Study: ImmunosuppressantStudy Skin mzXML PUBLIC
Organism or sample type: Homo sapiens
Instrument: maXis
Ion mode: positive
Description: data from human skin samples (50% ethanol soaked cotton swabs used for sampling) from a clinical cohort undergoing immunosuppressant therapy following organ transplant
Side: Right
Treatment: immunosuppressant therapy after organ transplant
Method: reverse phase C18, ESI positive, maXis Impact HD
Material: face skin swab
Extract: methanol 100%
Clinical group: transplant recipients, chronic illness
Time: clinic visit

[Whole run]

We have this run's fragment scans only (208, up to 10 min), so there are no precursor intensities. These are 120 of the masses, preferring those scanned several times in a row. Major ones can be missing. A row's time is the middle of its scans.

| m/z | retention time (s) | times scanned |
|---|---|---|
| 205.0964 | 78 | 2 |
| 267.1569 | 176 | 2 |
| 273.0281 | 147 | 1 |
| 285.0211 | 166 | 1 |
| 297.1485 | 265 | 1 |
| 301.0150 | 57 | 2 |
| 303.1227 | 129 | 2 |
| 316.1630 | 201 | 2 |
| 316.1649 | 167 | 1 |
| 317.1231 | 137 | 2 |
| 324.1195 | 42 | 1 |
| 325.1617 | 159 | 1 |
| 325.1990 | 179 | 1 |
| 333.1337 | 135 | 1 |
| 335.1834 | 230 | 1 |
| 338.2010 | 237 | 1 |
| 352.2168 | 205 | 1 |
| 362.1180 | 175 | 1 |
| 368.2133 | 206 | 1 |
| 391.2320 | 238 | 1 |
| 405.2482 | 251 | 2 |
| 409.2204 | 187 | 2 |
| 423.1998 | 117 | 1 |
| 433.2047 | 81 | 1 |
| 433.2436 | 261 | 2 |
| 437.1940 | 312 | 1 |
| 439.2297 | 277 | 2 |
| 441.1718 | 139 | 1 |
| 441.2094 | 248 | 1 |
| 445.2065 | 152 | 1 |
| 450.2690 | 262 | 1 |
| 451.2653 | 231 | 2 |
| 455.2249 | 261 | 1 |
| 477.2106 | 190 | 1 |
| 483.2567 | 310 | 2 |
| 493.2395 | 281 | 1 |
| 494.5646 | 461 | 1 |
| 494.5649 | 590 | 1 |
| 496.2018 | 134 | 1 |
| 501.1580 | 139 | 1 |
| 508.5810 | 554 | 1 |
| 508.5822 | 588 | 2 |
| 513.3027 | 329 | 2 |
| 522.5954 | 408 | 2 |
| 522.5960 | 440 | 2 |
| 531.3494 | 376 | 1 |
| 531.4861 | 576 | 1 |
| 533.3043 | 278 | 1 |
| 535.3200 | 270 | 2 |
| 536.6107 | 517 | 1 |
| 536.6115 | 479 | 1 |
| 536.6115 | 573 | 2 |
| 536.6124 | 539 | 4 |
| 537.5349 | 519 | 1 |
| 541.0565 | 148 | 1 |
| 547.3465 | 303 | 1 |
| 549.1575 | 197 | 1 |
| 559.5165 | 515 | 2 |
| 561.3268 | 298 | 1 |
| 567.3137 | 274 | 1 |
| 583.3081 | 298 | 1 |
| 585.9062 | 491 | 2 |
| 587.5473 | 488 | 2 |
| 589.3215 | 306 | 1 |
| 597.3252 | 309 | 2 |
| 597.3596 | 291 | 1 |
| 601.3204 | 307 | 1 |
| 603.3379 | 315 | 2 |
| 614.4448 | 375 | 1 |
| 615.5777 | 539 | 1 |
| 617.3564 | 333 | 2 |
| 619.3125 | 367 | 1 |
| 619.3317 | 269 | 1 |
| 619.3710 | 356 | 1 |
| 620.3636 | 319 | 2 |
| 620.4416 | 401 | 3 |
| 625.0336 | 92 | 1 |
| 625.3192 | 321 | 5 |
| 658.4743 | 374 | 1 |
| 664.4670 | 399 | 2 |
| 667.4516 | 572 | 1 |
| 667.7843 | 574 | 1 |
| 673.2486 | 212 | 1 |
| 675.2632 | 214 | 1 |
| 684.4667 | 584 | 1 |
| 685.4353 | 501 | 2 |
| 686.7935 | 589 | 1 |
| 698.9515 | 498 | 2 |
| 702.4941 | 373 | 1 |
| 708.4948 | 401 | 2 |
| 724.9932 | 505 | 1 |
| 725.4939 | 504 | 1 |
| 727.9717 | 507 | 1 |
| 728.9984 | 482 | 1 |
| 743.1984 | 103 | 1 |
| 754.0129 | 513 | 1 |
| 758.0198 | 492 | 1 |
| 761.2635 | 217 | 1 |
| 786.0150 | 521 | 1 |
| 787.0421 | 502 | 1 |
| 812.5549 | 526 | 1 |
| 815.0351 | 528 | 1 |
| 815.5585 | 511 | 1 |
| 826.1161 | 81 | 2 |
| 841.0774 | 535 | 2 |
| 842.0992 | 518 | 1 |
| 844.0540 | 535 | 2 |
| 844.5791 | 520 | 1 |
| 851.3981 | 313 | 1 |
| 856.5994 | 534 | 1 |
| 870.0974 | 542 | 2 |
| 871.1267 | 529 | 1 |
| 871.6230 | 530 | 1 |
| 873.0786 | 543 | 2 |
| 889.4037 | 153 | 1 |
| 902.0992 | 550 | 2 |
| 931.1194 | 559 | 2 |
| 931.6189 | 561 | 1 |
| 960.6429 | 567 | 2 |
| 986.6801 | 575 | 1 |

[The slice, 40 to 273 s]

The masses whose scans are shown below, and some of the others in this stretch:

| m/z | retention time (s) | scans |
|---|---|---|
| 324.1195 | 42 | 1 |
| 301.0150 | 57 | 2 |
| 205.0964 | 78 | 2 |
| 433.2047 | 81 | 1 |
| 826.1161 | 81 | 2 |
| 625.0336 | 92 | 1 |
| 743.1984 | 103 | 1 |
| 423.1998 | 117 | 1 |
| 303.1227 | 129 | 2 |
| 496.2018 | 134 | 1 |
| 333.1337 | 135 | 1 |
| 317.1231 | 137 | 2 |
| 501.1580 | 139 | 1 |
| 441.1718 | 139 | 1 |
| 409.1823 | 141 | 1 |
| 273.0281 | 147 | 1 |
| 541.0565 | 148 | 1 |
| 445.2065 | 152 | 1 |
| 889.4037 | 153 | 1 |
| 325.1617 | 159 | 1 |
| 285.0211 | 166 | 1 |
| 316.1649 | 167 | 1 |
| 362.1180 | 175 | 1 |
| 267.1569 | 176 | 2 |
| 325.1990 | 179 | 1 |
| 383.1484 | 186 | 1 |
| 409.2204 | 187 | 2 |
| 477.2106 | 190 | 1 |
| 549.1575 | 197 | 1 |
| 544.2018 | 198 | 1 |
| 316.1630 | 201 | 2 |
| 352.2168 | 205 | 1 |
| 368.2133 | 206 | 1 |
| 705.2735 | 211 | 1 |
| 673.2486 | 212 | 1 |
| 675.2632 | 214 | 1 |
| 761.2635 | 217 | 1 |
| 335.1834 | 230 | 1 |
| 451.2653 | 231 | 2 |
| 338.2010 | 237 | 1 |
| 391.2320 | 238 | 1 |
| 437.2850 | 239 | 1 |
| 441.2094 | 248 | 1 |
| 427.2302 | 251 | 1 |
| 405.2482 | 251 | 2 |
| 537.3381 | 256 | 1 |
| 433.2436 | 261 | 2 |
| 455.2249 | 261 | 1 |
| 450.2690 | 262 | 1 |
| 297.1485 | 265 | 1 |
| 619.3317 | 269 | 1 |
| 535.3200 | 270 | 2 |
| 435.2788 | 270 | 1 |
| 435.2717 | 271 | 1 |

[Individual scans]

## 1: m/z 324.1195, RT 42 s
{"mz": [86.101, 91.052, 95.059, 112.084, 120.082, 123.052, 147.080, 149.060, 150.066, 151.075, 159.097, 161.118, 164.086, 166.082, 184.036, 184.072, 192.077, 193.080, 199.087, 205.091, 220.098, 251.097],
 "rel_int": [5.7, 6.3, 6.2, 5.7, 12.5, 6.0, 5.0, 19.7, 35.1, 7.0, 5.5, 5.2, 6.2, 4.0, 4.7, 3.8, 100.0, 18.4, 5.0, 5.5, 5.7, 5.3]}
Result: Likely formula C14H17N3O6 ([M+H]+, ion C14H18N3O6+).
Peak formulas, by exact mass:
m/z 95.059 C5H7N2+
m/z 147.080 C10H11O+
m/z 149.060 C9H9O2+
m/z 150.066 C7H8N3O+
m/z 151.075 C9H11O2+
m/z 166.082 C4H12N3O4+
m/z 184.036 C6H6N3O4+
m/z 192.077 C9H10N3O2+
m/z 199.087 C12H11N2O+
m/z 220.098 C12H14NO3+

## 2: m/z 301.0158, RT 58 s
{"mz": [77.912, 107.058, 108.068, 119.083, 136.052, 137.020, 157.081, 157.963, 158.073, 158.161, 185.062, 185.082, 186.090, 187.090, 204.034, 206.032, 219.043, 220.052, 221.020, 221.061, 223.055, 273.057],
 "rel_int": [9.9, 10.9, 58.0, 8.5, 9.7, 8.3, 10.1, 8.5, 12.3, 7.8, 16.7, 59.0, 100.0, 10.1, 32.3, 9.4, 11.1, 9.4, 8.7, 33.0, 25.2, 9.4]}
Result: Formula candidates: C10H10ClN4O3S+ 0.08. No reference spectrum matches.

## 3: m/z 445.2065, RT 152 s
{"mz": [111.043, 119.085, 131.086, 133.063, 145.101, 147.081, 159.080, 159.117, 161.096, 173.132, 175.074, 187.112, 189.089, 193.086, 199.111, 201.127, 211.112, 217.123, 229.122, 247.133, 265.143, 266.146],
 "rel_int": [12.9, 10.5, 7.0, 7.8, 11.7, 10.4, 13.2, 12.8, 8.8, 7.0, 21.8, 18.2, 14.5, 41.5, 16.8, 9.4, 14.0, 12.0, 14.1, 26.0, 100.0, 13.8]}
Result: C21H32O10, [M+H]+, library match (level 2). SMILES CC(C=CC1(O)C2(C)COC1(C)CC(OC1OC(CO)C(O)C(O)C1O)C2)=CC(=O)O Isomers are not excluded.
Peak formulas, by exact mass:
m/z 111.043 C6H7O2+
m/z 131.086 C10H11+
m/z 145.101 C11H13+
m/z 147.081 C10H11O+
m/z 159.080 C11H11O+
m/z 159.117 C12H15+
m/z 161.096 C11H13O+
m/z 173.132 C13H17+
m/z 175.074 C11H11O2+
m/z 187.112 C13H15O+
m/z 193.086 C11H13O3+
m/z 199.111 C14H15O+
m/z 201.127 C14H17O+
m/z 211.112 C15H15O+
m/z 217.123 C14H17O2+
m/z 229.122 C15H17O2+
m/z 247.133 C15H19O3+
m/z 265.143 C15H21O4+

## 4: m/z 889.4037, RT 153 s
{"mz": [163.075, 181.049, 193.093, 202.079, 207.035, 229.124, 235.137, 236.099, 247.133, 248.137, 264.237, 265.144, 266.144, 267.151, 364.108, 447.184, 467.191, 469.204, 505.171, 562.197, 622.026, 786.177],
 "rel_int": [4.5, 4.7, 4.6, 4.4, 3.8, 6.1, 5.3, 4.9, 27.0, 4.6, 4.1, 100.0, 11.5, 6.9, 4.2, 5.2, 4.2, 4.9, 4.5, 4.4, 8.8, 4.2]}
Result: Appears at about the same time as scan 3, and the two masses fit one molecule, C21H32O10, as [M+H]+ there and [2M+H]+ here. Going by this scan only: Tentatively dihydrophaseic acid 4-O-glucoside, CC(C=CC1(O)C2(C)COC1(C)CC(OC1OC(CO)C(O)C(O)C1O)C2)=CC(=O)O or a related isomer (C21H32O10, [2M+H]+). This ion alone may not settle the call.
Peak formulas, by exact mass:
m/z 163.075 C10H11O2+
m/z 181.049 C9H9O4+
m/z 229.124 C15H17O2+
m/z 247.133 C15H19O3+
m/z 265.144 C15H21O4+
m/z 447.184 C20H31O11+
m/z 467.191 C23H31O10+
m/z 469.204 C30H29O5+
m/z 505.171 C25H29O11+

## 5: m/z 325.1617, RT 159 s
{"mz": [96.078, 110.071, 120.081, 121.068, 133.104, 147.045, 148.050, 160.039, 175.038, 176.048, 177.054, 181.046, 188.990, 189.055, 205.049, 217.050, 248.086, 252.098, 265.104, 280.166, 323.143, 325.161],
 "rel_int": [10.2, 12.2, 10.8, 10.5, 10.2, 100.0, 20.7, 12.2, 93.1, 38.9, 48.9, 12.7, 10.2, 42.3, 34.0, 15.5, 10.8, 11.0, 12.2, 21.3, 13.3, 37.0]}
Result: Low-mass fragments fit 120.081 C8H10N+, 110.071 C5H8N3+. No formula scored well. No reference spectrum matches.

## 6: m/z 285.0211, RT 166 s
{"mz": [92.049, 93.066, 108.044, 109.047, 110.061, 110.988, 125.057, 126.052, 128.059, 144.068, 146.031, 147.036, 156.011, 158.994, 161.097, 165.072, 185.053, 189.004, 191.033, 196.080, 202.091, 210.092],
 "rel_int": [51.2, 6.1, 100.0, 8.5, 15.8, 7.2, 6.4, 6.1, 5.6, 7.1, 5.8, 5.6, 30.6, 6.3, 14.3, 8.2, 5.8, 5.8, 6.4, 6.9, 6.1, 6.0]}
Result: Tentatively Sulfachloropyridazine, Nc1ccc(S(=O)(=O)Nc2ccc(Cl)nn2)cc1 or a related isomer (C10H9ClN4O2S, [M+H]+). Likely class: Benzene and substituted derivatives.
Peak formulas, by exact mass:
m/z 92.049 C6H6N+
m/z 108.044 C6H6NO+
m/z 110.061 C6H8NO+
m/z 156.011 C6H6NO2S+
Structure candidates for C10H9ClN4O2S [M+H]+, most likely first:
Sulfachloropyridazine, Nc1ccc(S(=O)(=O)Nc2ccc(Cl)nn2)cc1 (0.46)
Sulfaclozine, Nc1ccc(S(=O)(=O)Nc2cncc(Cl)n2)cc1 (0.11)
none of these (0.43)

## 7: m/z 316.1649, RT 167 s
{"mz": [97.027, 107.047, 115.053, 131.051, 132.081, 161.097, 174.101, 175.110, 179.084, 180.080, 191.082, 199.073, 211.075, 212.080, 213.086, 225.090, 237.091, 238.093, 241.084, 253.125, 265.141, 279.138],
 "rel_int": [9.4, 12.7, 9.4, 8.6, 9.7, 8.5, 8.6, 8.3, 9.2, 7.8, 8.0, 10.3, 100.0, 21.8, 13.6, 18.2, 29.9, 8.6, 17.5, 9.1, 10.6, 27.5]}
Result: Formula candidates: C17H22N3O3+ 0.59. If right, neutral C17H21N3O3, [M+H]+. Assuming C17H22N3O3+: fragment formulas: 237.091 C16H13O2+, 225.090 C15H13O2+, 211.075 C14H11O2+, 191.082 C10H11N2O2+, 180.080 C13H10N+, 179.084 C14H11+, 132.081 C9H10N+, 115.053 C9H7+. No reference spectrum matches.

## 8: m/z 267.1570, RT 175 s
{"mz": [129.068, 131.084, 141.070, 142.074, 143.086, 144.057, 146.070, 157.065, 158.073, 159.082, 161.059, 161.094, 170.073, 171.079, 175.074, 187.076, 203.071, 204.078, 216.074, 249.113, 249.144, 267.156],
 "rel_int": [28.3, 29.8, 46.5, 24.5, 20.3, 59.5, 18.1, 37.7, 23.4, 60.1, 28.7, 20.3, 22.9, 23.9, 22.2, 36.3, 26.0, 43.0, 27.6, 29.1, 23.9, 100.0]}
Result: Best ion formula, uncertain: C13H24NaO4+. This scan alone may not settle the call.

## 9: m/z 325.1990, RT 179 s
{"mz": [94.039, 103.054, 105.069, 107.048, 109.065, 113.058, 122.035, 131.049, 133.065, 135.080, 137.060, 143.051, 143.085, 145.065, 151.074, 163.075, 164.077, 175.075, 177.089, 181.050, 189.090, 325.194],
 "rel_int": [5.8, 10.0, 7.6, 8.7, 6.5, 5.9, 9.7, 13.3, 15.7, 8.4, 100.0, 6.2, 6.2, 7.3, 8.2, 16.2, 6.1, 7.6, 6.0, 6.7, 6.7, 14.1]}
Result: Best ion formula, uncertain: C18H29O5+. This scan alone may not settle the call.
Peak formulas, by exact mass:
m/z 103.054 C8H7+
m/z 105.069 C8H9+
m/z 107.048 C7H7O+
m/z 109.065 C7H9O+
m/z 131.049 C9H7O+
m/z 133.065 C9H9O+
m/z 135.080 C9H11O+
m/z 137.060 C8H9O2+
m/z 143.085 C11H11+
m/z 145.065 C10H9O+
m/z 163.075 C10H11O2+
m/z 175.075 C11H11O2+
m/z 181.050 C9H9O4+
Structure candidates for C18H28O5 [M+H]+, most likely first:
COc1cc(CCC(O)CC2(O)CCCCC2CO)ccc1O (0.15)
CCCCCCOCCC(=O)C(O)Cc1ccc(O)c(OC)c1 (0.06)
none of these (0.79)

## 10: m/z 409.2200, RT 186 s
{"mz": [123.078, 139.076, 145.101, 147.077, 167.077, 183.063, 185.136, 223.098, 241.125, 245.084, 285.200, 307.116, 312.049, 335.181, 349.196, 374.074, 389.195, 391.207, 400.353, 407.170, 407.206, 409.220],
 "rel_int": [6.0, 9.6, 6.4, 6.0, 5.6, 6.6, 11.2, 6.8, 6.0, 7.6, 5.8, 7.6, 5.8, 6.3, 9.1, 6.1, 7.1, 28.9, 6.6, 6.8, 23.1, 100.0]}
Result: Best ion formula, uncertain: C20H34NaO7+.

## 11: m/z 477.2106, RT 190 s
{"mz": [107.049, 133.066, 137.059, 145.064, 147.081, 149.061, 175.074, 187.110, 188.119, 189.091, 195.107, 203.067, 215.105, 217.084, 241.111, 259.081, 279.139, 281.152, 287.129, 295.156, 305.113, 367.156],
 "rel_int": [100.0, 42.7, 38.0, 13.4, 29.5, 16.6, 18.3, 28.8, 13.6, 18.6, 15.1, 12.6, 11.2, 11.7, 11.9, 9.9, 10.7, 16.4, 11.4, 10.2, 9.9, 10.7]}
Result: Likely formula C25H32O9 ([M+H]+, ion C25H33O9+).
Peak formulas, by exact mass:
m/z 107.049 C7H7O+
m/z 133.066 C9H9O+
m/z 137.059 C8H9O2+
m/z 145.064 C10H9O+
m/z 147.081 C10H11O+
m/z 175.074 C11H11O2+
m/z 188.119 C13H16O+•
m/z 189.091 C12H13O2+
m/z 259.081 C11H15O7+
m/z 279.139 C19H19O2+
m/z 281.152 C19H21O2+
m/z 287.129 C17H19O4+
m/z 367.156 C22H23O5+

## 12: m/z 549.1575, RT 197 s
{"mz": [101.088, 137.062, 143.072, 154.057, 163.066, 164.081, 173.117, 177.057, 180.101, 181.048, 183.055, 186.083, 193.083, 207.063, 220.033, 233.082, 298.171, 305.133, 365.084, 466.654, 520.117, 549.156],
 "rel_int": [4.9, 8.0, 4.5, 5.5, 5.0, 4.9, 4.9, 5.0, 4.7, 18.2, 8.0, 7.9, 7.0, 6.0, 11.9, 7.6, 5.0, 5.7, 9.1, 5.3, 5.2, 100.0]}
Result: Best ion formula, uncertain: C24H30NaO13+. This scan alone may not settle the call.

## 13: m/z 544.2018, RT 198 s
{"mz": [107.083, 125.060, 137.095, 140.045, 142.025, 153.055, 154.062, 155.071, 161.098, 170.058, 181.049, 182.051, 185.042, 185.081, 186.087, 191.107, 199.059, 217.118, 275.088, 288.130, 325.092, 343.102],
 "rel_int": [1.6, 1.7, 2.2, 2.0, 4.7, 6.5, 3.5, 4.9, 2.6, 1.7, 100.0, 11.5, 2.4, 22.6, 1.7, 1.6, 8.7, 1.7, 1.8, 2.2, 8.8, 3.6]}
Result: Tentatively COc1cc(C(=O)OCC2OC(Oc3cc(OC)c(OC)c(OC)c3)C(O)C(O)C2O)cc(OC)c1O or a related isomer (C24H30O13, [M+NH4]+). Likely class: Tannins.
Peak formulas, by exact mass:
m/z 153.055 C8H9O3+
m/z 155.071 C8H11O3+
m/z 181.049 C9H9O4+
m/z 185.081 C9H13O4+
m/z 199.059 C9H11O5+
m/z 325.092 C15H17O8+
Structure candidates for C24H30O13 [M+NH4]+, most likely first:
COc1cc(C(=O)OCC2OC(Oc3cc(OC)c(OC)c(OC)c3)C(O)C(O)C2O)cc(OC)c1O (0.38)
none of these (0.62)

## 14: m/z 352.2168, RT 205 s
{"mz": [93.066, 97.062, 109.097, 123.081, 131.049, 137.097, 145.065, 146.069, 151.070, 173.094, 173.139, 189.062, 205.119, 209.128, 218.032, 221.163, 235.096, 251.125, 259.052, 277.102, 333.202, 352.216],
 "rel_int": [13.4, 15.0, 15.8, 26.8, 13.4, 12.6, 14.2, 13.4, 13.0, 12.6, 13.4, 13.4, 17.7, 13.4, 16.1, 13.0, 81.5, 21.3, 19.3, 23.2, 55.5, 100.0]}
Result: Low-mass fragments fit 137.097 C9H13O+, 123.081 C8H11O+. No formula scored well. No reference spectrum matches.

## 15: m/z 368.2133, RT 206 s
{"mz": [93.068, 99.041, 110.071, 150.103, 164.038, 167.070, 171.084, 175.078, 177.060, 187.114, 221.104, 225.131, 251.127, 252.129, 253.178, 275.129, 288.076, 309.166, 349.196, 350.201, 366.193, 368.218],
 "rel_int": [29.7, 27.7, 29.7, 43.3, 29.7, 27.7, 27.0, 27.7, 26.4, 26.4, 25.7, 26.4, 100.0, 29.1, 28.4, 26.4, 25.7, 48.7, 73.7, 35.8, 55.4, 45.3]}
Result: Low-mass fragments fit 110.071 C5H8N3+. No formula scored well. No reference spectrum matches.

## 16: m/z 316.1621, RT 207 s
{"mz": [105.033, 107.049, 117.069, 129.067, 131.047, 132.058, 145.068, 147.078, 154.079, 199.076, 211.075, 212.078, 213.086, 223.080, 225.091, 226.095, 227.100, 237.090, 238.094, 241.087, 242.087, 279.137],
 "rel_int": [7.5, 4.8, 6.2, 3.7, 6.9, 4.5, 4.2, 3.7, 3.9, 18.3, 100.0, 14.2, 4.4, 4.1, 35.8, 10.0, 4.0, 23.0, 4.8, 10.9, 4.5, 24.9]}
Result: Reads as metal adduct ion.

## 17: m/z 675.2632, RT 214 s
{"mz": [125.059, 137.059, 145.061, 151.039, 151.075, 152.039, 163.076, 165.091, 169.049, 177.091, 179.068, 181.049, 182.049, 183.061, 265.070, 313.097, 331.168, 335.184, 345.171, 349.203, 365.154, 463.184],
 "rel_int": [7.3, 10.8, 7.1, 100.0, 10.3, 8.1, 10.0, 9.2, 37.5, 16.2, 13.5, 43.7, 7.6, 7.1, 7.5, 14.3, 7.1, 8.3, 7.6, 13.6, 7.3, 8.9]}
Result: Best ion formula, uncertain: C34H43O14+.
Peak formulas, by exact mass:
m/z 125.059 C7H9O2+
m/z 137.059 C8H9O2+
m/z 151.039 C8H7O3+
m/z 151.075 C9H11O2+
m/z 163.076 C10H11O2+
m/z 165.091 C10H13O2+
m/z 169.049 C8H9O4+
m/z 177.091 C11H13O2+
m/z 181.049 C9H9O4+
m/z 265.070 C13H13O6+
m/z 331.168 C23H23O2+
m/z 335.184 C19H27O5+
m/z 345.171 C20H25O5+
m/z 349.203 C20H29O5+
m/z 365.154 C26H21O2+
m/z 463.184 C20H31O12+
Structure candidates for C34H42O14 [M+H]+, most likely first:
COc1cc(CC(CO)C(CO)Cc2ccc(OC3OC(COC(=O)c4ccc(O)c(OC)c4)C(O)C(O)C3O)c(OC)c2)ccc1O (0.20)
none of these (0.80)

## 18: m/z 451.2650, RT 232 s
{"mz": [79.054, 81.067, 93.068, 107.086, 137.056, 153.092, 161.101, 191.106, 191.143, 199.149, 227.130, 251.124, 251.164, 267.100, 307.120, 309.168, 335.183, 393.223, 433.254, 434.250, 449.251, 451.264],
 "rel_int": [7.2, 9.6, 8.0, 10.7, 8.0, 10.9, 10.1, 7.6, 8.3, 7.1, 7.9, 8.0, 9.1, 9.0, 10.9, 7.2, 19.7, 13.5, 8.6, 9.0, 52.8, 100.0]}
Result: Losses from the precursor: H2O to 433.254. Low-mass fragments fit 153.092 C9H13O2+, 107.086 C8H11+, 79.054 C6H7+. No formula scored well. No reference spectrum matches.

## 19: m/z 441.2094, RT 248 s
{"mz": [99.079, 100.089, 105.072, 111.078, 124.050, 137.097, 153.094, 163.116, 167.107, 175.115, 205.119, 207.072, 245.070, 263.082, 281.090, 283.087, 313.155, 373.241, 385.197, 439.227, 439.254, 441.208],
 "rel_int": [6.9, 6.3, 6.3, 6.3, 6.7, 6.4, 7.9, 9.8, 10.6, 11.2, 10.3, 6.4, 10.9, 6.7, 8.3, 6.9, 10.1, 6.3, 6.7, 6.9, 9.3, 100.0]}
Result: Best ion formula, uncertain: C20H34NaO9+. This ion alone may not settle the call.

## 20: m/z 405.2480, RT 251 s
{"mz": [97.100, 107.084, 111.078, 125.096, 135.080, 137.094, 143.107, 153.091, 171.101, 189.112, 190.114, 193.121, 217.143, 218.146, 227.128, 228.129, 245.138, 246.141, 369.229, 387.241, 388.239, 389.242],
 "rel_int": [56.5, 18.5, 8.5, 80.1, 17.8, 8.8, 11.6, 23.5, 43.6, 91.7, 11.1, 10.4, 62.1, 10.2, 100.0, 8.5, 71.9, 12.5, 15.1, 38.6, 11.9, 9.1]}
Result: Best ion formula, uncertain: C20H37O8+.
Peak formulas, by exact mass:
m/z 97.100 C7H13+
m/z 125.096 C8H13O+
m/z 135.080 C9H11O+
m/z 143.107 C8H15O2+
m/z 153.091 C9H13O2+
m/z 171.101 C9H15O3+
m/z 189.112 C9H17O4+
m/z 193.121 C12H17O2+
m/z 217.143 C11H21O4+
m/z 227.128 C12H19O4+
m/z 245.138 C12H21O5+
m/z 369.229 C20H33O6+ loss of 2 H2O

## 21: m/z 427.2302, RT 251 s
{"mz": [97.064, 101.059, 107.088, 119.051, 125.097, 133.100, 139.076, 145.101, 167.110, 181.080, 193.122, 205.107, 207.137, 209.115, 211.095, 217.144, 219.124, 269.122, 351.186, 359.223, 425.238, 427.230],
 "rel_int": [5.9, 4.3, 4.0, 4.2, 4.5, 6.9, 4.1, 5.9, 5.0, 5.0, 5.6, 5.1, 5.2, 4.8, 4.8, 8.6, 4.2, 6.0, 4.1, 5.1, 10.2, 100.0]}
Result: Best ion formula, uncertain: C20H36NaO8+. This ion alone may not settle the call.

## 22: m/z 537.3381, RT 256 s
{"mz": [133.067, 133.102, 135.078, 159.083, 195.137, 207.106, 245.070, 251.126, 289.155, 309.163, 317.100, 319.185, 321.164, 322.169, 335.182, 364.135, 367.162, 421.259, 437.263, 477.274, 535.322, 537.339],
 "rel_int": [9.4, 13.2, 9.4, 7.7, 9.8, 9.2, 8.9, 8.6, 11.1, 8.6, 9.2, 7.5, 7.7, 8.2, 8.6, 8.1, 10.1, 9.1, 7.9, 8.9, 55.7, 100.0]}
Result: Low-mass fragments fit 133.102 C10H13+. No formula scored well. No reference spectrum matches.

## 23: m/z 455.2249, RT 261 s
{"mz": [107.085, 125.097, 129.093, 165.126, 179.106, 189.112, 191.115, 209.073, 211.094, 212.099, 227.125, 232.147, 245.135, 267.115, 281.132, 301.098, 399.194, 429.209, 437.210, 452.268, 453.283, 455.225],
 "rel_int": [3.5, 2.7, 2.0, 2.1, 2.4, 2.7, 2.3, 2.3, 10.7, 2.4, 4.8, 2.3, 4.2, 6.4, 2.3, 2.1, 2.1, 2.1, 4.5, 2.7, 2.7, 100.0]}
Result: Best ion formula, uncertain: C21H36NaO9+.

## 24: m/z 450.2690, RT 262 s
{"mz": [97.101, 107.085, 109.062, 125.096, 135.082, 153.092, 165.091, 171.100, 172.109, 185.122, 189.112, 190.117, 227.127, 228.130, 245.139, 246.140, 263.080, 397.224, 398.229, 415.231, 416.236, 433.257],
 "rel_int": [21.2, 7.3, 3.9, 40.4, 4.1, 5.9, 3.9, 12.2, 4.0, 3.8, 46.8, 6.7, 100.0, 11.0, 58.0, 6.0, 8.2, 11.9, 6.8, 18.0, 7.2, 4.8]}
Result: Best ion formula, uncertain: C21H40NO9+.
Peak formulas, by exact mass:
m/z 97.101 C7H13+
m/z 125.096 C8H13O+
m/z 189.112 C9H17O4+
m/z 227.127 C12H19O4+
m/z 245.139 C12H21O5+
m/z 397.224 C21H33O7+ loss of 2 H2O + NH3
m/z 415.231 C21H35O8+ loss of H2O + NH3

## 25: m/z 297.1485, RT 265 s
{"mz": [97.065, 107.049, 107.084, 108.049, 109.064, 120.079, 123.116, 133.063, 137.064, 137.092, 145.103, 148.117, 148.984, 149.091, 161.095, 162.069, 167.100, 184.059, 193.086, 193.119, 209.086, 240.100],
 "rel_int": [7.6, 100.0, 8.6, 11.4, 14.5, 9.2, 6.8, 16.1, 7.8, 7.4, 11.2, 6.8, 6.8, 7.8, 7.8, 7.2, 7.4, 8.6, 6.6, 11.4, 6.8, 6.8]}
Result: Likely formula C19H20O3 ([M+H]+, ion C19H21O3+).
Peak formulas, by exact mass:
m/z 97.065 C6H9O+
m/z 107.049 C7H7O+
m/z 109.064 C7H9O+
m/z 123.116 C9H15+
m/z 193.086 C11H13O3+
Structure candidates for C19H20O3 [M+H]+, most likely first:
Platyphyllenone, O=C(C=CCCc1ccc(O)cc1)CCc1ccc(O)cc1 (0.10)
none of these (0.90)

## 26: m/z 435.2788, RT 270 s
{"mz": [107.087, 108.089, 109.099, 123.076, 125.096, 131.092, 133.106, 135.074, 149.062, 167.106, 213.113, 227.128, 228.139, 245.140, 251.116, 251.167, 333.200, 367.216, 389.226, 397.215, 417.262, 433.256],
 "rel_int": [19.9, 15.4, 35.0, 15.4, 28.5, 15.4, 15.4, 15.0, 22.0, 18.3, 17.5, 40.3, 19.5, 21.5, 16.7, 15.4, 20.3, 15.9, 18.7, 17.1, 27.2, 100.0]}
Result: Losses from the precursor: C5H8 to 367.216. Low-mass fragments fit 125.096 C8H13O+. No formula scored well. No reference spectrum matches.

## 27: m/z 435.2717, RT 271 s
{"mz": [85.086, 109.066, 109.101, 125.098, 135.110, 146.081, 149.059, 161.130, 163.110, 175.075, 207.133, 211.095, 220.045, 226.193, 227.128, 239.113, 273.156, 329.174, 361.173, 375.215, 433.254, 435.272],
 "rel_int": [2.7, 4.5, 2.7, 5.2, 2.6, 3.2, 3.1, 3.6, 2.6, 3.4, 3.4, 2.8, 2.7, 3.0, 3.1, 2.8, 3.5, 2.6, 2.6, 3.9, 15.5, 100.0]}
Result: Low-mass fragments fit 146.081 C6H12NO3+, 109.101 C8H13+. No formula scored well. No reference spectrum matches.

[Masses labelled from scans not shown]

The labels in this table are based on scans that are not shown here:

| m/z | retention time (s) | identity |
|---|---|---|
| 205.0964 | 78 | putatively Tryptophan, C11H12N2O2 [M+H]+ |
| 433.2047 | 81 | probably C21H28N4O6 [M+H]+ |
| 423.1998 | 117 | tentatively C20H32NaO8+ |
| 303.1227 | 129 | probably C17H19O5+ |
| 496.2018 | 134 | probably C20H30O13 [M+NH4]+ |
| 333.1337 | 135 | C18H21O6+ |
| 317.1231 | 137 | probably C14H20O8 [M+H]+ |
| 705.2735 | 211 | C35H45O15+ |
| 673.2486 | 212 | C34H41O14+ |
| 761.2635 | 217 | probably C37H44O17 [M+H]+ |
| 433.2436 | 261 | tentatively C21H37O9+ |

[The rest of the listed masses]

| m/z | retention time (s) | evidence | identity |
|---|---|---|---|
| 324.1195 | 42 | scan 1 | probably C14H17N3O6 [M+H]+ |
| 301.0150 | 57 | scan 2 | not assigned |
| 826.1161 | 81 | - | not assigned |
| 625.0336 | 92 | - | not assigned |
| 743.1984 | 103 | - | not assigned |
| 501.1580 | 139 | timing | probably [M+Na]+ of the molecule that gives 496.2018 (C20H30O13) |
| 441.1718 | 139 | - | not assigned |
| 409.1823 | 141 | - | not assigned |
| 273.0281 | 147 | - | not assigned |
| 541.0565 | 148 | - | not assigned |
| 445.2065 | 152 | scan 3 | putatively CC(C=CC1(O)C2(C)COC1(C)CC(OC1OC(CO)C(O)C(O)C1O)C2)=CC(=O)O or an isomer, C21H32O10 [M+H]+ |
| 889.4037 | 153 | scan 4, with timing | tentatively dihydrophaseic acid 4-O-glucoside or an isomer, C21H32O10 [2M+H]+, though it may just be [2M+H]+ of the molecule that gives 445.2065 (C21H32O10) |
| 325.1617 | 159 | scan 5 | not assigned |
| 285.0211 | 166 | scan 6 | tentatively Sulfachloropyridazine or an isomer, C10H9ClN4O2S [M+H]+, often an added standard |
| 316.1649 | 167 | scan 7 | not assigned |
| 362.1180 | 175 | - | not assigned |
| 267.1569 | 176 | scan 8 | tentatively C13H24NaO4+ |
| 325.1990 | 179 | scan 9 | tentatively C18H29O5+ |
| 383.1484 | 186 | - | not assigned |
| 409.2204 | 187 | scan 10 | tentatively C20H34NaO7+ |
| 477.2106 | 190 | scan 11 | probably C25H32O9 [M+H]+ |
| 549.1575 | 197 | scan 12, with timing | probably [M+Na]+ of the molecule that gives 544.2018 (C24H30O13) |
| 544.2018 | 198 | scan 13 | tentatively COc1cc(C(=O)OCC2OC(Oc3cc(OC)c(OC)c(OC)c3)C(O)C(O)C2O)cc(OC)c1O or an isomer, C24H30O13 [M+NH4]+ |
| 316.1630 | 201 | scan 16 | probably a metal adduct ion |
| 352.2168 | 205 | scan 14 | not assigned |
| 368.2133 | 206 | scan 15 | not assigned |
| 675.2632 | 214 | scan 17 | tentatively C34H43O14+ |
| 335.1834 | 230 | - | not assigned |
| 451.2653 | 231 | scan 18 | not assigned |
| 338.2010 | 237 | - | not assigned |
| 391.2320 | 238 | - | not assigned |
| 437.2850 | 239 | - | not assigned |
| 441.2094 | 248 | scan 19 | tentatively C20H34NaO9+ |
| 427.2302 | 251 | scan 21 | tentatively C20H36NaO8+ |
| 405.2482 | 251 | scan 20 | tentatively C20H37O8+ |
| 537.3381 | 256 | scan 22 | not assigned |
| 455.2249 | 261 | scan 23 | tentatively C21H36NaO9+ |
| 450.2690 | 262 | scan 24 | tentatively C21H40NO9+ |
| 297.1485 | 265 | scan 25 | probably C19H20O3 [M+H]+ |
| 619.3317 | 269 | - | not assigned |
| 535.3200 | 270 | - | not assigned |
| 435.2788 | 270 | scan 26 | not assigned |
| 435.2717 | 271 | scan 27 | not assigned |

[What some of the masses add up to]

- At 134 s, 2 masses probably come from one molecule, C20H30O13: 496.2018 [M+NH4]+ and 501.1580 [M+Na]+.
- At 198 s, 2 masses probably come from one molecule, tentatively COc1cc(C(=O)OCC2OC(Oc3cc(OC)c(OC)c(OC)c3)C(O)C(O)C2O)cc(OC)c1O or an isomer (C24H30O13): 544.2018 [M+NH4]+ and 549.1575 [M+Na]+.